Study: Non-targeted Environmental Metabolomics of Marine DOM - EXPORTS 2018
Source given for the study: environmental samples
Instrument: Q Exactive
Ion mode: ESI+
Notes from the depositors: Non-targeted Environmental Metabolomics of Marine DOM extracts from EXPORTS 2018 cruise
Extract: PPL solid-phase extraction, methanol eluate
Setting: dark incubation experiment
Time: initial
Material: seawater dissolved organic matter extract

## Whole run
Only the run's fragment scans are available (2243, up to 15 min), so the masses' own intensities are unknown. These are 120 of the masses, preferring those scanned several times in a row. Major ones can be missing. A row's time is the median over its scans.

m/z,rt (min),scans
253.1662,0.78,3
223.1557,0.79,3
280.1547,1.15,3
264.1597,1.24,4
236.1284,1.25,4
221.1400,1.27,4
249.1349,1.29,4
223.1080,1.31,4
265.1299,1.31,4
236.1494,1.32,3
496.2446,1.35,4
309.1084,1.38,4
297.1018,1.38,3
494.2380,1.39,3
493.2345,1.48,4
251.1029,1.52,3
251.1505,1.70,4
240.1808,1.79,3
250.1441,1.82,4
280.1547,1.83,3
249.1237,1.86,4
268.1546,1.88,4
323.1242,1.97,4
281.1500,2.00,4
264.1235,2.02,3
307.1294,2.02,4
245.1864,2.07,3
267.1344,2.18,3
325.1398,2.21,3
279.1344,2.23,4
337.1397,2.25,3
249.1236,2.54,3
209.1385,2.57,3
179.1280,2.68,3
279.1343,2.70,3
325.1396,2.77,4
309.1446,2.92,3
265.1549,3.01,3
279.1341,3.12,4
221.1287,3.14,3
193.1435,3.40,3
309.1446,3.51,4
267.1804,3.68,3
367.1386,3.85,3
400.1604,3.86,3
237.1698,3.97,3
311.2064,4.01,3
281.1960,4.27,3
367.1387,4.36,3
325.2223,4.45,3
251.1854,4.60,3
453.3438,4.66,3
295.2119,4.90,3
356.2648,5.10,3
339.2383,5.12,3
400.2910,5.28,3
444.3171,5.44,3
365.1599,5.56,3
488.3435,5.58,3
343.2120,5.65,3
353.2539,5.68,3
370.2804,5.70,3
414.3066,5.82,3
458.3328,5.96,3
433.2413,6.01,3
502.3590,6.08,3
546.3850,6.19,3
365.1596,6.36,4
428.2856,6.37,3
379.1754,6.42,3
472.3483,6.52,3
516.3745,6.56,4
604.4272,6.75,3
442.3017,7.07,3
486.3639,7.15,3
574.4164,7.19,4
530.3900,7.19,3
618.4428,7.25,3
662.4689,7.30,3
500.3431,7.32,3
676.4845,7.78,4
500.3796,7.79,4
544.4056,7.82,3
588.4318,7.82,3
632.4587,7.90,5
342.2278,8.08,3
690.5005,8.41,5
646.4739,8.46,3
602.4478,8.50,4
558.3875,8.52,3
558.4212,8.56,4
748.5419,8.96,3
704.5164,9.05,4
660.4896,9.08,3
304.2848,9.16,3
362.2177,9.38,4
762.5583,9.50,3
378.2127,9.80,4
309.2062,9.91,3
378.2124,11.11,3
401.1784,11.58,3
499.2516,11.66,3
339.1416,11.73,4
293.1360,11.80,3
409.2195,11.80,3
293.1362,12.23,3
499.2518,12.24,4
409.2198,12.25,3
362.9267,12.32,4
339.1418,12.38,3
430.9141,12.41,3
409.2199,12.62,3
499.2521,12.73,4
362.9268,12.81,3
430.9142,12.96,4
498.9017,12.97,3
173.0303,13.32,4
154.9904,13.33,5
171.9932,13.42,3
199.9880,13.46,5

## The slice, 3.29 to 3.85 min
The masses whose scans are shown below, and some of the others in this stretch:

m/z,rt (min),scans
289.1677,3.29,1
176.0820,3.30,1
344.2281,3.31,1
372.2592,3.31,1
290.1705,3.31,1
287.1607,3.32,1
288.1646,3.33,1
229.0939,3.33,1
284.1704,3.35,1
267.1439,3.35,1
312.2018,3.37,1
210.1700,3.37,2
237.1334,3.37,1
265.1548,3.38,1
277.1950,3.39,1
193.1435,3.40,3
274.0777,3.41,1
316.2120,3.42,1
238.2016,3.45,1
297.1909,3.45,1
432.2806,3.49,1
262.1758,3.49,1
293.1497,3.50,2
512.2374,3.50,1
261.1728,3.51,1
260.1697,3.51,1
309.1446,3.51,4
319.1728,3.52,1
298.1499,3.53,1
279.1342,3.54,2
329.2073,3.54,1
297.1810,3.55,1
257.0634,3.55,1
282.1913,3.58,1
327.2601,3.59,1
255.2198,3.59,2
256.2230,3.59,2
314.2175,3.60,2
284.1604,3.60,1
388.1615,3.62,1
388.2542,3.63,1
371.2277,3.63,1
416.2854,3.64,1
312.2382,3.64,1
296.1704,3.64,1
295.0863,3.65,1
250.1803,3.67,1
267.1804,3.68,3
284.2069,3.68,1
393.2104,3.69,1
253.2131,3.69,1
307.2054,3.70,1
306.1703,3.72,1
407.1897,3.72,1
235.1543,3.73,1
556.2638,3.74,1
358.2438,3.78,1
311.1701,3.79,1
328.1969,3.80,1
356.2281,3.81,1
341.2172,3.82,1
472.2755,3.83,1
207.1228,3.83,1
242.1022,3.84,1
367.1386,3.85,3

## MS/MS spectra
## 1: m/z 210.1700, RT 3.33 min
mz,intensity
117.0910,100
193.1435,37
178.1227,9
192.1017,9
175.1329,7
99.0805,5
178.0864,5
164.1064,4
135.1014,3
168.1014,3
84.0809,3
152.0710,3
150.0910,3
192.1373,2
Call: Ion C9H24NO4+, likely [M+NH4]+ of C9H20O4; structure open. Class: Organooxygen compounds.
Peaks: m/z 193.1435 C9H21O4+ (loss of NH3); m/z 175.1329 C9H19O3+ (loss of H2O + NH3); m/z 117.0910 C6H13O2+; m/z 99.0805 C6H11O+
Structure candidates for C9H20O4 [M+NH4]+, most likely first: 12% 1-[2-(2-hydroxypropoxy)propoxy]propan-2-ol, CC(O)COCC(C)OCC(C)O; 8% 3-[3-(3-hydroxypropoxy)propoxy]propan-1-ol, OCCCOCCCOCCCO; 80% something else

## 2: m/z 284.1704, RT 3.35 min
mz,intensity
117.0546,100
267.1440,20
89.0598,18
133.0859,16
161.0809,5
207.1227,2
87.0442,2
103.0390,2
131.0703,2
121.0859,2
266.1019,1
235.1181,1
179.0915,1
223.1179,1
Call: Tentatively COC(=O)COCCOCCOCCOCCO (C11H22O7, [M+NH4]+). Class: Carboxylic acids and derivatives.
Peaks: m/z 267.1440 C11H23O7+ (loss of NH3); m/z 133.0859 C6H13O3+; m/z 117.0546 C5H9O3+; m/z 89.0598 C4H9O2+
Structure candidates for C11H22O7 [M+NH4]+, most likely first: 69% COC(=O)COCCOCCOCCOCCO; 31% something else

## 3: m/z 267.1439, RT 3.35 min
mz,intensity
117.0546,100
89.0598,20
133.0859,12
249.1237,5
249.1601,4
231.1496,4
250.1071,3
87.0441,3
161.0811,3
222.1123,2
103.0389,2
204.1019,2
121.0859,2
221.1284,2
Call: Elutes with scan 2, and together they fit one molecule, C11H22O7, as [M+NH4]+ there and [M+H]+ here. That would make the ion C11H23O7+.
Peaks: m/z 133.0859 C6H13O3+; m/z 117.0546 C5H9O3+; m/z 89.0598 C4H9O2+
Structure candidates for C11H22O7 [M+H]+, most likely first: 22% COC(=O)COCCOCCOCCOCCO; 78% something else

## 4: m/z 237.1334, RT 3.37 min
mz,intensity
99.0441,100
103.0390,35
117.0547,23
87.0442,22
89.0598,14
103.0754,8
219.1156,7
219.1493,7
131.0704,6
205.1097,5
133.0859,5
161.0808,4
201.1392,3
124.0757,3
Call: Ion C10H21O6+, likely [M+H]+ of C10H20O6; structure open. Class: Carboxylic acids and derivatives.
Peaks: m/z 133.0859 C6H13O3+; m/z 131.0704 C6H11O3+; m/z 117.0547 C5H9O3+; m/z 103.0754 C5H11O2+; m/z 103.0390 C4H7O3+; m/z 99.0441 C5H7O2+; m/z 89.0598 C4H9O2+; m/z 87.0442 C4H7O2+
Structure candidates for C10H20O6 [M+H]+, most likely first: 7% methyl 3-[2-[2-(2-hydroxyethoxy)ethoxy]ethoxy]propanoate, COC(=O)CCOCCOCCOCCO; 4% COCCOC(=O)CCOCCOCCO (in silico); 89% something else

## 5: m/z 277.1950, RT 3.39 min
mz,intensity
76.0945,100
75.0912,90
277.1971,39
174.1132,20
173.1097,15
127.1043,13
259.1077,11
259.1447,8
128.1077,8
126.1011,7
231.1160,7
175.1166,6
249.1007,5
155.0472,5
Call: Low-mass fragments fit 128.1077 C7H14NO+. No formula scored well. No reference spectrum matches.

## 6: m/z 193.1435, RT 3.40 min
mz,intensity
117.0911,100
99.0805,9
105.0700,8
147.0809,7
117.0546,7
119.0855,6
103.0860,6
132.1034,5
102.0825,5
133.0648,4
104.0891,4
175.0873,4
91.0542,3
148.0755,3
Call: Comes out with scan 1, and together they fit one molecule, C9H20O4, as [M+NH4]+ there and [M+H]+ here. So this ion is probably C9H21O4+.
Peaks: m/z 117.0911 C6H13O2+ (loss of C3H8O2); m/z 105.0700 C8H9+; m/z 99.0805 C6H11O+

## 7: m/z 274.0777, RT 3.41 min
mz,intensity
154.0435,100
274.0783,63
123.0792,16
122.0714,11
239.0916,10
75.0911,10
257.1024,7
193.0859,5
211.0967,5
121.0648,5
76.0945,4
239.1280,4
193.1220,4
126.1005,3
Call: Low-mass fragments fit 122.0714 C6H8N3+. Candidate ion formulas, none certain: C11H17ClN3OS+ 0.11. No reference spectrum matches.

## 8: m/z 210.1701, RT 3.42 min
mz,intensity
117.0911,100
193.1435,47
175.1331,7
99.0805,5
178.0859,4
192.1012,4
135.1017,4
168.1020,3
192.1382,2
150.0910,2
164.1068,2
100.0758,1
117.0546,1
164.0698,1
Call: Ion C9H24NO4+, likely [M+NH4]+ of C9H20O4; structure open. Class: Organooxygen compounds.
Peaks: m/z 193.1435 C9H21O4+ (loss of NH3); m/z 175.1331 C9H19O3+ (loss of H2O + NH3); m/z 117.0911 C6H13O2+; m/z 99.0805 C6H11O+
Structure candidates for C9H20O4 [M+NH4]+, most likely first: 12% 1-[2-(2-hydroxypropoxy)propoxy]propan-2-ol, CC(O)COCC(C)OCC(C)O; 8% 3-[3-(3-hydroxypropoxy)propoxy]propan-1-ol, OCCCOCCCOCCCO; 80% something else

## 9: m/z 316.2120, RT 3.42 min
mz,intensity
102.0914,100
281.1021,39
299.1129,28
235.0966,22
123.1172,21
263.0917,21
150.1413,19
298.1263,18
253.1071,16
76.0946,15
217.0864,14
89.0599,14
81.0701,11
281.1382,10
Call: Ion C16H30NO5+, likely [M+H]+ of C16H29NO5; structure open.

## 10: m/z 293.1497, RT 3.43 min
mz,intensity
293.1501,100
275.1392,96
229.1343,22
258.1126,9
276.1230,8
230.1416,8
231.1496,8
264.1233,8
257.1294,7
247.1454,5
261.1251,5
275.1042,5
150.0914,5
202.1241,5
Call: The ion is C15H21N2O4+.
Peaks: m/z 293.1501 C15H21N2O4+ (precursor); m/z 276.1230 C15H18NO4+ (loss of NH3); m/z 275.1392 C15H19N2O3+ (loss of H2O); m/z 264.1233 C14H18NO4+ (loss of CH3N); m/z 258.1126 C15H16NO3+ (loss of H2O + NH3); m/z 257.1294 C15H17N2O2+ (loss of 2 H2O); m/z 231.1496 C14H19N2O+ (loss of CH2O3); m/z 229.1343 C14H17N2O+ (loss of CH2O2 + H2O); m/z 150.0914 C9H12NO+

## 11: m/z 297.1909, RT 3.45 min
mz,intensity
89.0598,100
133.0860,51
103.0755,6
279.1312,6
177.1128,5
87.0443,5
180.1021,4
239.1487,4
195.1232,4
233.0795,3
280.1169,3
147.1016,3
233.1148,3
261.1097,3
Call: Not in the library, but it fragments like Tetraethyleneglycol monobutyl ether (CCCCOCCOCCOCCOCCO) offset by +46.0055 = +CH2O2. Formula C13H28O7, [M+H]+. The link is tentative.
Peaks: m/z 195.1232 C8H19O5+; m/z 177.1128 C8H17O4+; m/z 147.1016 C7H15O3+; m/z 133.0860 C6H13O3+; m/z 103.0755 C5H11O2+; m/z 89.0598 C4H9O2+; m/z 87.0443 C4H7O2+

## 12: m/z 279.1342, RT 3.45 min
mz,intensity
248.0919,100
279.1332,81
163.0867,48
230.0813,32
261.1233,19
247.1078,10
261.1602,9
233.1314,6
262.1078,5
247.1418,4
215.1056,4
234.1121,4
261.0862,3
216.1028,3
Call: The ion is C14H19N2O4+.
Peaks: m/z 279.1332 C14H19N2O4+ (precursor); m/z 262.1078 C14H16NO4+ (loss of NH3); m/z 261.1233 C14H17N2O3+ (loss of H2O); m/z 248.0919 C13H14NO4+ (loss of CH5N); m/z 247.1078 C13H15N2O3+ (loss of CH4O); m/z 230.0813 C13H12NO3+; m/z 163.0867 C9H11N2O+

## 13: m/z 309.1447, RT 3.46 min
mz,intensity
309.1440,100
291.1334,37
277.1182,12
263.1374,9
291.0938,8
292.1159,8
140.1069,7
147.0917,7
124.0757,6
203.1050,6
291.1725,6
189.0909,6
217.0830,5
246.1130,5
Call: Ion C15H21N2O5+, likely [M+H]+ of C15H20N2O5; structure open.
Peaks: m/z 309.1440 C15H21N2O5+ (precursor); m/z 291.1334 C15H19N2O4+ (loss of H2O); m/z 277.1182 C14H17N2O4+ (loss of CH4O); m/z 246.1130 C14H16NO3+ (loss of CH5NO2); m/z 217.0830 C8H13N2O5+ (loss of C7H8); m/z 189.0909 C12H13O2+; m/z 147.0917 C9H11N2+; m/z 140.1069 C8H14NO+; m/z 124.0757 C7H10NO+

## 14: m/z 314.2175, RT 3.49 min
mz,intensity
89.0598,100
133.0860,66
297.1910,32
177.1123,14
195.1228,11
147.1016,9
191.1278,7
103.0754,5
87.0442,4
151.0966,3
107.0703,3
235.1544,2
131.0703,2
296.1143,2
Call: Ion C13H32NO7+, likely [M+NH4]+ of C13H28O7; structure open. Class: Organooxygen compounds.
Peaks: m/z 297.1910 C13H29O7+ (loss of NH3); m/z 195.1228 C8H19O5+; m/z 147.1016 C7H15O3+; m/z 133.0860 C6H13O3+; m/z 103.0754 C5H11O2+; m/z 89.0598 C4H9O2+; m/z 87.0442 C4H7O2+

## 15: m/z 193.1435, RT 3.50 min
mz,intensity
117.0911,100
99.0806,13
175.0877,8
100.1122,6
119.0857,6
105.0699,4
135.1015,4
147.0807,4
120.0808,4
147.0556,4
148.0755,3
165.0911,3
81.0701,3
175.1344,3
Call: Elutes with scan 1, and together they fit one molecule, C9H20O4, as [M+NH4]+ there and [M+H]+ here. The ion is then C9H21O4+.
Peaks: m/z 135.1015 C6H15O3+ (loss of C3H6O); m/z 117.0911 C6H13O2+ (loss of C3H8O2); m/z 105.0699 C8H9+; m/z 99.0806 C6H11O+

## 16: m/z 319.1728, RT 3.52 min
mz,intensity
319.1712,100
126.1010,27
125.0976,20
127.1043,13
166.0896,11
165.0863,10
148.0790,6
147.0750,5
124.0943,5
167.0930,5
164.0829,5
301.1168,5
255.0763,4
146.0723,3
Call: Elutes with scan 11, and the two masses fit one molecule, C13H28O7, as [M+H]+ there and [M+Na]+ here. So this ion is probably C13H28NaO7+.

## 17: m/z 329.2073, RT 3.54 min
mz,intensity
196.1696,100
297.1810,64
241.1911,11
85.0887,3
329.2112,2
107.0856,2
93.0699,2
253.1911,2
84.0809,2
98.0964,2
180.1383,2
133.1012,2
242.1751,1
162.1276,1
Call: Level 4: C16H28N2O5 | [M+H]+.
Peaks: m/z 329.2112 C16H29N2O5+ (precursor); m/z 297.1810 C15H25N2O4+ (loss of CH4O); m/z 241.1911 C13H25N2O2+ (loss of C3H4O3); m/z 196.1696 C12H22NO+

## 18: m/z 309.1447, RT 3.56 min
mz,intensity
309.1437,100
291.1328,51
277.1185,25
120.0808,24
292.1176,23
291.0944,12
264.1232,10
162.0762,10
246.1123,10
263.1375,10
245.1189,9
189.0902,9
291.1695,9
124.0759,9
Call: Ion C15H21N2O5+, likely [M+H]+ of C15H20N2O5; structure open.
Peaks: m/z 309.1437 C15H21N2O5+ (precursor); m/z 292.1176 C15H18NO5+ (loss of NH3); m/z 277.1185 C14H17N2O4+ (loss of CH4O); m/z 264.1232 C14H18NO4+ (loss of CH3NO); m/z 246.1123 C14H16NO3+ (loss of CH5NO2); m/z 189.0902 C12H13O2+; m/z 162.0762 C6H12NO4+; m/z 124.0759 C7H10NO+; m/z 120.0808 C8H10N+

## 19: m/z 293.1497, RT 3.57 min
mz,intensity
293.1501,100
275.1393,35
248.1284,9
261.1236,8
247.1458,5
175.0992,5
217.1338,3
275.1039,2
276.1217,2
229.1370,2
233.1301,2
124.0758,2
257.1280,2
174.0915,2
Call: Ion C15H21N2O4+, likely [M+H]+ of C15H20N2O4; structure open.
Peaks: m/z 293.1501 C15H21N2O4+ (precursor); m/z 275.1393 C15H19N2O3+ (loss of H2O); m/z 261.1236 C14H17N2O3+ (loss of CH4O); m/z 257.1280 C15H17N2O2+ (loss of 2 H2O); m/z 248.1284 C14H18NO3+ (loss of CH3NO); m/z 217.1338 C13H17N2O+ (loss of C2H4O3); m/z 175.0992 C11H13NO+•; m/z 174.0915 C11H12NO+; m/z 124.0758 C7H10NO+
Structure candidates for C15H20N2O4 [M+H]+, most likely first: 6% Bripiodionen, CC(C)C1OC(=C2C(=O)C(CC(N)=O)N=C2O)C=CC1C; 5% Epiderstatin, CC1CC(C)C(O)=NC1=CC(=O)CC1CC(=O)N=C(O)C1; 89% something else

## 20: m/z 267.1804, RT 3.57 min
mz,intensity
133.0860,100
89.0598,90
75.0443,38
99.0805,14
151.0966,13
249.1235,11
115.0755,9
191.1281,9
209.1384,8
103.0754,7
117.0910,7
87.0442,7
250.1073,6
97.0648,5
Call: Ion C12H27O6+, likely [M+H]+ of C12H26O6; structure open.
Peaks: m/z 209.1384 C9H21O5+ (loss of C3H6O); m/z 191.1281 C9H19O4+ (loss of C3H8O2); m/z 151.0966 C6H15O4+; m/z 133.0860 C6H13O3+; m/z 117.0910 C6H13O2+; m/z 115.0755 C6H11O2+; m/z 103.0754 C5H11O2+; m/z 99.0805 C6H11O+; m/z 97.0648 C6H9O+; m/z 89.0598 C4H9O2+; m/z 87.0442 C4H7O2+; m/z 75.0443 C3H7O2+

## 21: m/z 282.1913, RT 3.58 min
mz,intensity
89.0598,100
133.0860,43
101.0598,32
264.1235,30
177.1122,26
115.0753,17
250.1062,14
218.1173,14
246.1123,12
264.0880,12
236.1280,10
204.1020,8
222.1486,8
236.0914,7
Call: Ion C12H28NO6+, likely [M+NH4]+ of C12H24O6; structure open.
Peaks: m/z 177.1122 C8H17O4+; m/z 133.0860 C6H13O3+; m/z 115.0753 C6H11O2+; m/z 101.0598 C5H9O2+; m/z 89.0598 C4H9O2+
Structure candidates for C12H24O6 [M+NH4]+, most likely first: 12% 18-Crown-6, C1COCCOCCOCCOCCOCCO1; 88% something else

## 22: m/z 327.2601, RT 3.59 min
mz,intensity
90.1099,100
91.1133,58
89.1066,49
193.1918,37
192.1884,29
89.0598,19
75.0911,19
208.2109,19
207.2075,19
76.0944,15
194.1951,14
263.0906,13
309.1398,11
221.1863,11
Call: Low-mass fragments fit 89.0598 C4H9O2+. Commonly read as 89.0598 (polyethylene glycol unit), though other structures fit. No formula scored well. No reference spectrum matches.

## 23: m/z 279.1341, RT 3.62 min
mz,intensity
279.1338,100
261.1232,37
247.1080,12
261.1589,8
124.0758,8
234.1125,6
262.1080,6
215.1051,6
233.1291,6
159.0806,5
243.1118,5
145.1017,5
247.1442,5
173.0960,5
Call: The ion is C14H19N2O4+.
Peaks: m/z 279.1338 C14H19N2O4+ (precursor); m/z 262.1080 C14H16NO4+ (loss of NH3); m/z 261.1232 C14H17N2O3+ (loss of H2O); m/z 247.1080 C13H15N2O3+ (loss of CH4O); m/z 234.1125 C13H16NO3+ (loss of CH3NO); m/z 233.1291 C13H17N2O2+ (loss of CH2O2); m/z 173.0960 C12H13O+; m/z 159.0806 C11H11O+; m/z 145.1017 C11H13+; m/z 124.0758 C7H10NO+

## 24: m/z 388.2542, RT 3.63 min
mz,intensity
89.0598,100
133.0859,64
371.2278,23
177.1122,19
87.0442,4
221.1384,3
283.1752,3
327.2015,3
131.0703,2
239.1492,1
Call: Octaethylene glycol, OCCOCCOCCOCCOCCOCCOCCOCCO; C16H34O9, [M+NH4]+. No standard was run. Class: Organooxygen compounds.
Peaks: m/z 371.2278 C16H35O9+ (loss of NH3); m/z 177.1122 C8H17O4+ from *CCOCCOCCOCCO; m/z 133.0859 C6H13O3+ from *CCOCCOCCO; m/z 89.0598 C4H9O2+ from *CCOCCO; m/z 87.0442 C4H7O2+
Structure candidates for C16H34O9 [M+NH4]+, most likely first: 91% Octaethylene glycol, OCCOCCOCCOCCOCCOCCOCCOCCO; 9% something else

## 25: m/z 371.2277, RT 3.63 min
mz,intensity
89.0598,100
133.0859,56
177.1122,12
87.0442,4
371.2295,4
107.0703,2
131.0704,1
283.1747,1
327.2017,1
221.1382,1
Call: Comes out with scan 24, and the two masses fit one molecule, C16H34O9, as [M+NH4]+ there and [M+H]+ here. So this ion is probably C16H35O9+.
Peaks: m/z 371.2295 C16H35O9+ (precursor); m/z 177.1122 C8H17O4+; m/z 133.0859 C6H13O3+; m/z 89.0598 C4H9O2+; m/z 87.0442 C4H7O2+

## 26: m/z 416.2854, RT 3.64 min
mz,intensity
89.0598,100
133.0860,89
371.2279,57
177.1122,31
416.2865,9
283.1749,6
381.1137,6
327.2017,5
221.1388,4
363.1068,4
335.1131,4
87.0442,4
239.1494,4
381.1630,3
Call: Ion C18H42NO9+, likely [M+NH4]+ of C18H38O9; structure open. Class: Organooxygen compounds.
Peaks: m/z 416.2865 C18H42NO9+ (precursor); m/z 371.2279 C16H35O9+ (loss of C2H7N); m/z 327.2017 C14H31O8+ (loss of C4H11NO); m/z 283.1749 C12H27O7+; m/z 221.1388 C10H21O5+; m/z 177.1122 C8H17O4+; m/z 133.0860 C6H13O3+; m/z 89.0598 C4H9O2+

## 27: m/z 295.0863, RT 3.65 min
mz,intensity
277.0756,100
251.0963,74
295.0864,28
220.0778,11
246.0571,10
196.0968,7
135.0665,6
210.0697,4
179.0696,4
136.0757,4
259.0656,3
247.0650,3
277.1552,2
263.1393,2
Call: Ion C12H15N4O3S+, likely [M+H]+ of C12H14N4O3S; structure open.
Peaks: m/z 295.0864 C12H15N4O3S+ (precursor); m/z 277.0756 C12H13N4O2S+ (loss of H2O); m/z 251.0963 C11H15N4OS+ (loss of CO2); m/z 220.0778 C10H12N4S+•; m/z 196.0968 C10H14NO3+ (loss of C2HN3S); m/z 135.0665 C6H7N4+

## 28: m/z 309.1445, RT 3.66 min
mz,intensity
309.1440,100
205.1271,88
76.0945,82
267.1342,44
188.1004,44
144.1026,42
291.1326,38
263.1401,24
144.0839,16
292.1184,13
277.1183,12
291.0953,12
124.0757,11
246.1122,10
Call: Best ion formula, uncertain: C15H21N2O5+.

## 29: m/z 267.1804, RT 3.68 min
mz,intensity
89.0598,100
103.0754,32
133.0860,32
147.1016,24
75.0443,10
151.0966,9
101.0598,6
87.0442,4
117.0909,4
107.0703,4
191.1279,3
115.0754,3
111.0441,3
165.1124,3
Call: The ion is C12H27O6+. Class: Organooxygen compounds.
Peaks: m/z 151.0966 C6H15O4+; m/z 147.1016 C7H15O3+; m/z 133.0860 C6H13O3+; m/z 103.0754 C5H11O2+; m/z 101.0598 C5H9O2+; m/z 89.0598 C4H9O2+; m/z 87.0442 C4H7O2+; m/z 75.0443 C3H7O2+

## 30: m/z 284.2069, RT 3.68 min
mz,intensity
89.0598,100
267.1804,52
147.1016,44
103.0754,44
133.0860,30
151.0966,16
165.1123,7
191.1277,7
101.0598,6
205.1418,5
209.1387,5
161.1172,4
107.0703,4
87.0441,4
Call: Elutes with scan 20, and the two masses fit one molecule, C12H26O6, as [M+H]+ there and [M+NH4]+ here. The ion is then C12H30NO6+.
Peaks: m/z 267.1804 C12H27O6+ (loss of NH3); m/z 209.1387 C9H21O5+ (loss of C3H9NO); m/z 191.1277 C9H19O4+; m/z 165.1123 C7H17O4+; m/z 151.0966 C6H15O4+; m/z 147.1016 C7H15O3+; m/z 133.0860 C6H13O3+; m/z 107.0703 C4H11O3+; m/z 103.0754 C5H11O2+; m/z 101.0598 C5H9O2+; m/z 89.0598 C4H9O2+
Structure candidates for C12H26O6 [M+NH4]+, most likely first: 5% CC(CO)OCC(C)OCCOCCOCCO (in silico); 5% CC(O)COC(C)COCCOCCOCCO (in silico); 3% COCCOCCOCCOCCOC(C)CO; 87% something else

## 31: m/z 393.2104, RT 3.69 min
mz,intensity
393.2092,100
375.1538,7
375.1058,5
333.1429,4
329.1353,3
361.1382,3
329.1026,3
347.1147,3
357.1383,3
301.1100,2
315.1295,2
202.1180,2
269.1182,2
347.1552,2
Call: Appears at about the same time as scan 24, and the two masses fit one molecule, C16H34O9, as [M+NH4]+ there and [M+Na]+ here. Going by this scan only: No formula scored well. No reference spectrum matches.

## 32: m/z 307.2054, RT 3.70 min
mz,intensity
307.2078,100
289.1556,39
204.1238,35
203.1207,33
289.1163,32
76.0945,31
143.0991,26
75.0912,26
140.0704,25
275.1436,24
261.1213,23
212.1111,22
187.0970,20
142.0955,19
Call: Best ion formula, uncertain: C22H27O+. This spectrum alone may not be enough to confirm it.

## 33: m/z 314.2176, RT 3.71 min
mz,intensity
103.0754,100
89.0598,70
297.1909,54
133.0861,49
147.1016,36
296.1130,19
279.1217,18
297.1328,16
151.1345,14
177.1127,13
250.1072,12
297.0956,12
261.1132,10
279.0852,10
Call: Ion C13H32NO7+, likely [M+NH4]+ of C13H28O7; structure open.
Peaks: m/z 297.1909 C13H29O7+ (loss of NH3); m/z 147.1016 C7H15O3+; m/z 133.0861 C6H13O3+; m/z 103.0754 C5H11O2+; m/z 89.0598 C4H9O2+
Structure candidates for C13H28O7 [M+NH4]+, most likely first: 46% hexaethylene glycol monomethyl ether, COCCOCCOCCOCCOCCOCCO; 54% something else

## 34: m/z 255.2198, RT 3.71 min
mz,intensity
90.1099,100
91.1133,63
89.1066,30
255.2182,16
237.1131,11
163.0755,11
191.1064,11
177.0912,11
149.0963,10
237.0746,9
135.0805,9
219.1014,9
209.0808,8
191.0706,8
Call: No formula scored well. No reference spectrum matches.

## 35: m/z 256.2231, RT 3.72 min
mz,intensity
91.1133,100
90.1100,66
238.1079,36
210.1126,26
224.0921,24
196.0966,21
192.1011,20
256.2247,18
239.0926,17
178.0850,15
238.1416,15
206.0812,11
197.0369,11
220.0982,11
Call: No formula scored well. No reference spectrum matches.

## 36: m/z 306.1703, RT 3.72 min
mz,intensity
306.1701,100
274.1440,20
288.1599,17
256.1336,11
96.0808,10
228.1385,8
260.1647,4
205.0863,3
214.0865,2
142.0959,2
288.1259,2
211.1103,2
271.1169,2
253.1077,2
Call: Ion C17H24NO4+, likely [M+H]+ of C17H23NO4; structure open.
Peaks: m/z 306.1701 C17H24NO4+ (precursor); m/z 288.1599 C17H22NO3+ (loss of H2O); m/z 274.1440 C16H20NO3+ (loss of CH4O); m/z 260.1647 C16H22NO2+ (loss of CH2O2); m/z 256.1336 C16H18NO2+; m/z 228.1385 C15H18NO+ (loss of C2H6O3); m/z 205.0863 C12H13O3+; m/z 96.0808 C6H10N+

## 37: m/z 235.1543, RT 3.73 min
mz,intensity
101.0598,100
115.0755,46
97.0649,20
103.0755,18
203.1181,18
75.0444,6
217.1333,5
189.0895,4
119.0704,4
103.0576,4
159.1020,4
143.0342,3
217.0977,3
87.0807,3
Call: Candidate ion formulas, none certain: C11H23O5+ 0.70. If right, neutral C11H22O5, [M+H]+. Under C11H23O5+: fragment formulas: 119.0704 C5H11O3+, 115.0755 C6H11O2+, 103.0755 C5H11O2+, 101.0598 C5H9O2+, 97.0649 C6H9O+, 75.0444 C3H7O2+. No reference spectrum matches.

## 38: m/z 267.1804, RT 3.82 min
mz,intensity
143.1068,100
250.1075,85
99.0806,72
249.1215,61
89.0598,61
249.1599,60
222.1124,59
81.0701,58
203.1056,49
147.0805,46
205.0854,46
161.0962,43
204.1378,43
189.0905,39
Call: Low-mass fragments fit 89.0598 C4H9O2+. Commonly read as 89.0598 (polyethylene glycol unit), though other structures fit. No formula scored well. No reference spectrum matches.

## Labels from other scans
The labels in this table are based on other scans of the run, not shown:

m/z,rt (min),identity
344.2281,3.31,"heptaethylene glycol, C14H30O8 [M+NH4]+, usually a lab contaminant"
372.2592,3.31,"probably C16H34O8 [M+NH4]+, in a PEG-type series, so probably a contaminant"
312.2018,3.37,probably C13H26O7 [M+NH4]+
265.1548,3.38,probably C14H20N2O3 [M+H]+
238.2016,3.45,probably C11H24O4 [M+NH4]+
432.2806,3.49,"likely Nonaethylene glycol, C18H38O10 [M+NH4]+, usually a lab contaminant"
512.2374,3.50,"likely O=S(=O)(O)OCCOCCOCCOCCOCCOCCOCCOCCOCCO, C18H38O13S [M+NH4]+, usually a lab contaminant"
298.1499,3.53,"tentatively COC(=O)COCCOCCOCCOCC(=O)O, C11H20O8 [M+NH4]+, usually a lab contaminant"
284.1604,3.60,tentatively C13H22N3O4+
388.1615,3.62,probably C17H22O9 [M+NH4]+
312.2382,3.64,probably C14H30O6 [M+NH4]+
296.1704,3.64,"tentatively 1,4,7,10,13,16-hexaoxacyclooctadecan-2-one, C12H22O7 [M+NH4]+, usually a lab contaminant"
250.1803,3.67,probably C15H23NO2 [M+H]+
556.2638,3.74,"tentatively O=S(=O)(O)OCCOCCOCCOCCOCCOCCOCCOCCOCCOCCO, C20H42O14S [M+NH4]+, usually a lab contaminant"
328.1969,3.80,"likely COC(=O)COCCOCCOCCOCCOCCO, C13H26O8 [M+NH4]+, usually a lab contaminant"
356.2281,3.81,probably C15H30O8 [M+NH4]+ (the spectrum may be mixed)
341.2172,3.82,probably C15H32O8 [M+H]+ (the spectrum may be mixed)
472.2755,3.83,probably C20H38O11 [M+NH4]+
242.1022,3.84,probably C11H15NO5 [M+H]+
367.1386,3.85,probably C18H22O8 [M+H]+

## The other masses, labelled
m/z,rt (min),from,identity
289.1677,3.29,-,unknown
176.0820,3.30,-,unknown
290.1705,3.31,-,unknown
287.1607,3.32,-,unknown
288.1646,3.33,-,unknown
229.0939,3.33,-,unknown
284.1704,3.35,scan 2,"tentatively COC(=O)COCCOCCOCCOCCO, C11H22O7 [M+NH4]+, usually a lab contaminant"
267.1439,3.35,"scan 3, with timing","probably [M+H]+ of the molecule that gives 284.1704 (tentatively COC(=O)COCCOCCOCCOCCO), usually a lab contaminant"
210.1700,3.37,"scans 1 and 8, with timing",probably [M+NH4]+ of the molecule that gives 193.1435 (C9H20O4)
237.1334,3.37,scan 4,probably C10H20O6 [M+H]+
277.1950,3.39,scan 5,unknown
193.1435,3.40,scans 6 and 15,probably C9H20O4 [M+H]+
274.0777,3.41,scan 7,unknown
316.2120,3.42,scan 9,probably C16H29NO5 [M+H]+
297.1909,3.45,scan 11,probably C13H28O7 [M+H]+
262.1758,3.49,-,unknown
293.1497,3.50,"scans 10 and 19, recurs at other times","probably C15H20N2O4 [M+H]+ (perhaps background, or a peak's tail)"
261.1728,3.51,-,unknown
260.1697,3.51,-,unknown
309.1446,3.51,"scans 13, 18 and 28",probably C15H20N2O5 [M+H]+
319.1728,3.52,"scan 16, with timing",probably [M+Na]+ of the molecule that gives 297.1909 (C13H28O7)
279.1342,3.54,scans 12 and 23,C14H19N2O4+
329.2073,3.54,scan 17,probably C16H28N2O5 [M+H]+
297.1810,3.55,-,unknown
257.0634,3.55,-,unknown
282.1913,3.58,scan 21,probably C12H24O6 [M+NH4]+
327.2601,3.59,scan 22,unknown
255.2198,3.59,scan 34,unknown
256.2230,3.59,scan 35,unknown
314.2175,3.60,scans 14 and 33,probably C13H28O7 [M+NH4]+
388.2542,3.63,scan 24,"Octaethylene glycol, C16H34O9 [M+NH4]+, usually a lab contaminant"
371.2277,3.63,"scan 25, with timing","probably [M+H]+ of the molecule that gives 388.2542 (Octaethylene glycol), usually a lab contaminant"
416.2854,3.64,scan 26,"probably C18H38O9 [M+NH4]+, in a PEG-type series, so probably a contaminant"
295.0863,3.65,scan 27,probably C12H14N4O3S [M+H]+
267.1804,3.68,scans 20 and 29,probably C12H26O6 [M+H]+
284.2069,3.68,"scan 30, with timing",probably [M+NH4]+ of the molecule that gives 267.1804 (C12H26O6)
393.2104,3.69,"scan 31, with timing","probably [M+Na]+ of the molecule that gives 388.2542 (Octaethylene glycol), usually a lab contaminant"
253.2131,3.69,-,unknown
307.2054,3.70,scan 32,tentatively C22H27O+
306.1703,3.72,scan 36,probably C17H23NO4 [M+H]+
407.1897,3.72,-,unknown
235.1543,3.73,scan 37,unknown
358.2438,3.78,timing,probably [M+NH4]+ of the molecule that gives 341.2172 (C15H32O8)
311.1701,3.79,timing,"probably [M+H]+ of the molecule that gives 328.1969 (likely COC(=O)COCCOCCOCCOCCOCCO), usually a lab contaminant"
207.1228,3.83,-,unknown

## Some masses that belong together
- At 3.35 min, 2 masses probably come from one molecule, tentatively COC(=O)COCCOCCOCCOCCO (C11H22O7), usually a lab contaminant: 284.1704 [M+NH4]+ and 267.1439 [M+H]+.
- At 3.40 min, 2 masses probably come from one molecule, C9H20O4: 193.1435 [M+H]+ and 210.1700 [M+NH4]+.
- At 3.45 min, 2 masses probably come from one molecule, C13H28O7: 297.1909 [M+H]+ and 319.1728 [M+Na]+.
- At 3.63 min, 3 masses probably come from one molecule, Octaethylene glycol (C16H34O9), usually a lab contaminant: 388.2542 [M+NH4]+, 371.2277 [M+H]+ and 393.2104 [M+Na]+.
- At 3.68 min, 2 masses probably come from one molecule, C12H26O6: 267.1804 [M+H]+ and 284.2069 [M+NH4]+.
- At 3.80 min, 2 masses probably come from one molecule, likely COC(=O)COCCOCCOCCOCCOCCO (C13H26O8), usually a lab contaminant: 328.1969 [M+NH4]+ and 311.1701 [M+H]+.
- At 3.82 min, 2 masses probably come from one molecule, C15H32O8: 341.2172 [M+H]+ and 358.2438 [M+NH4]+.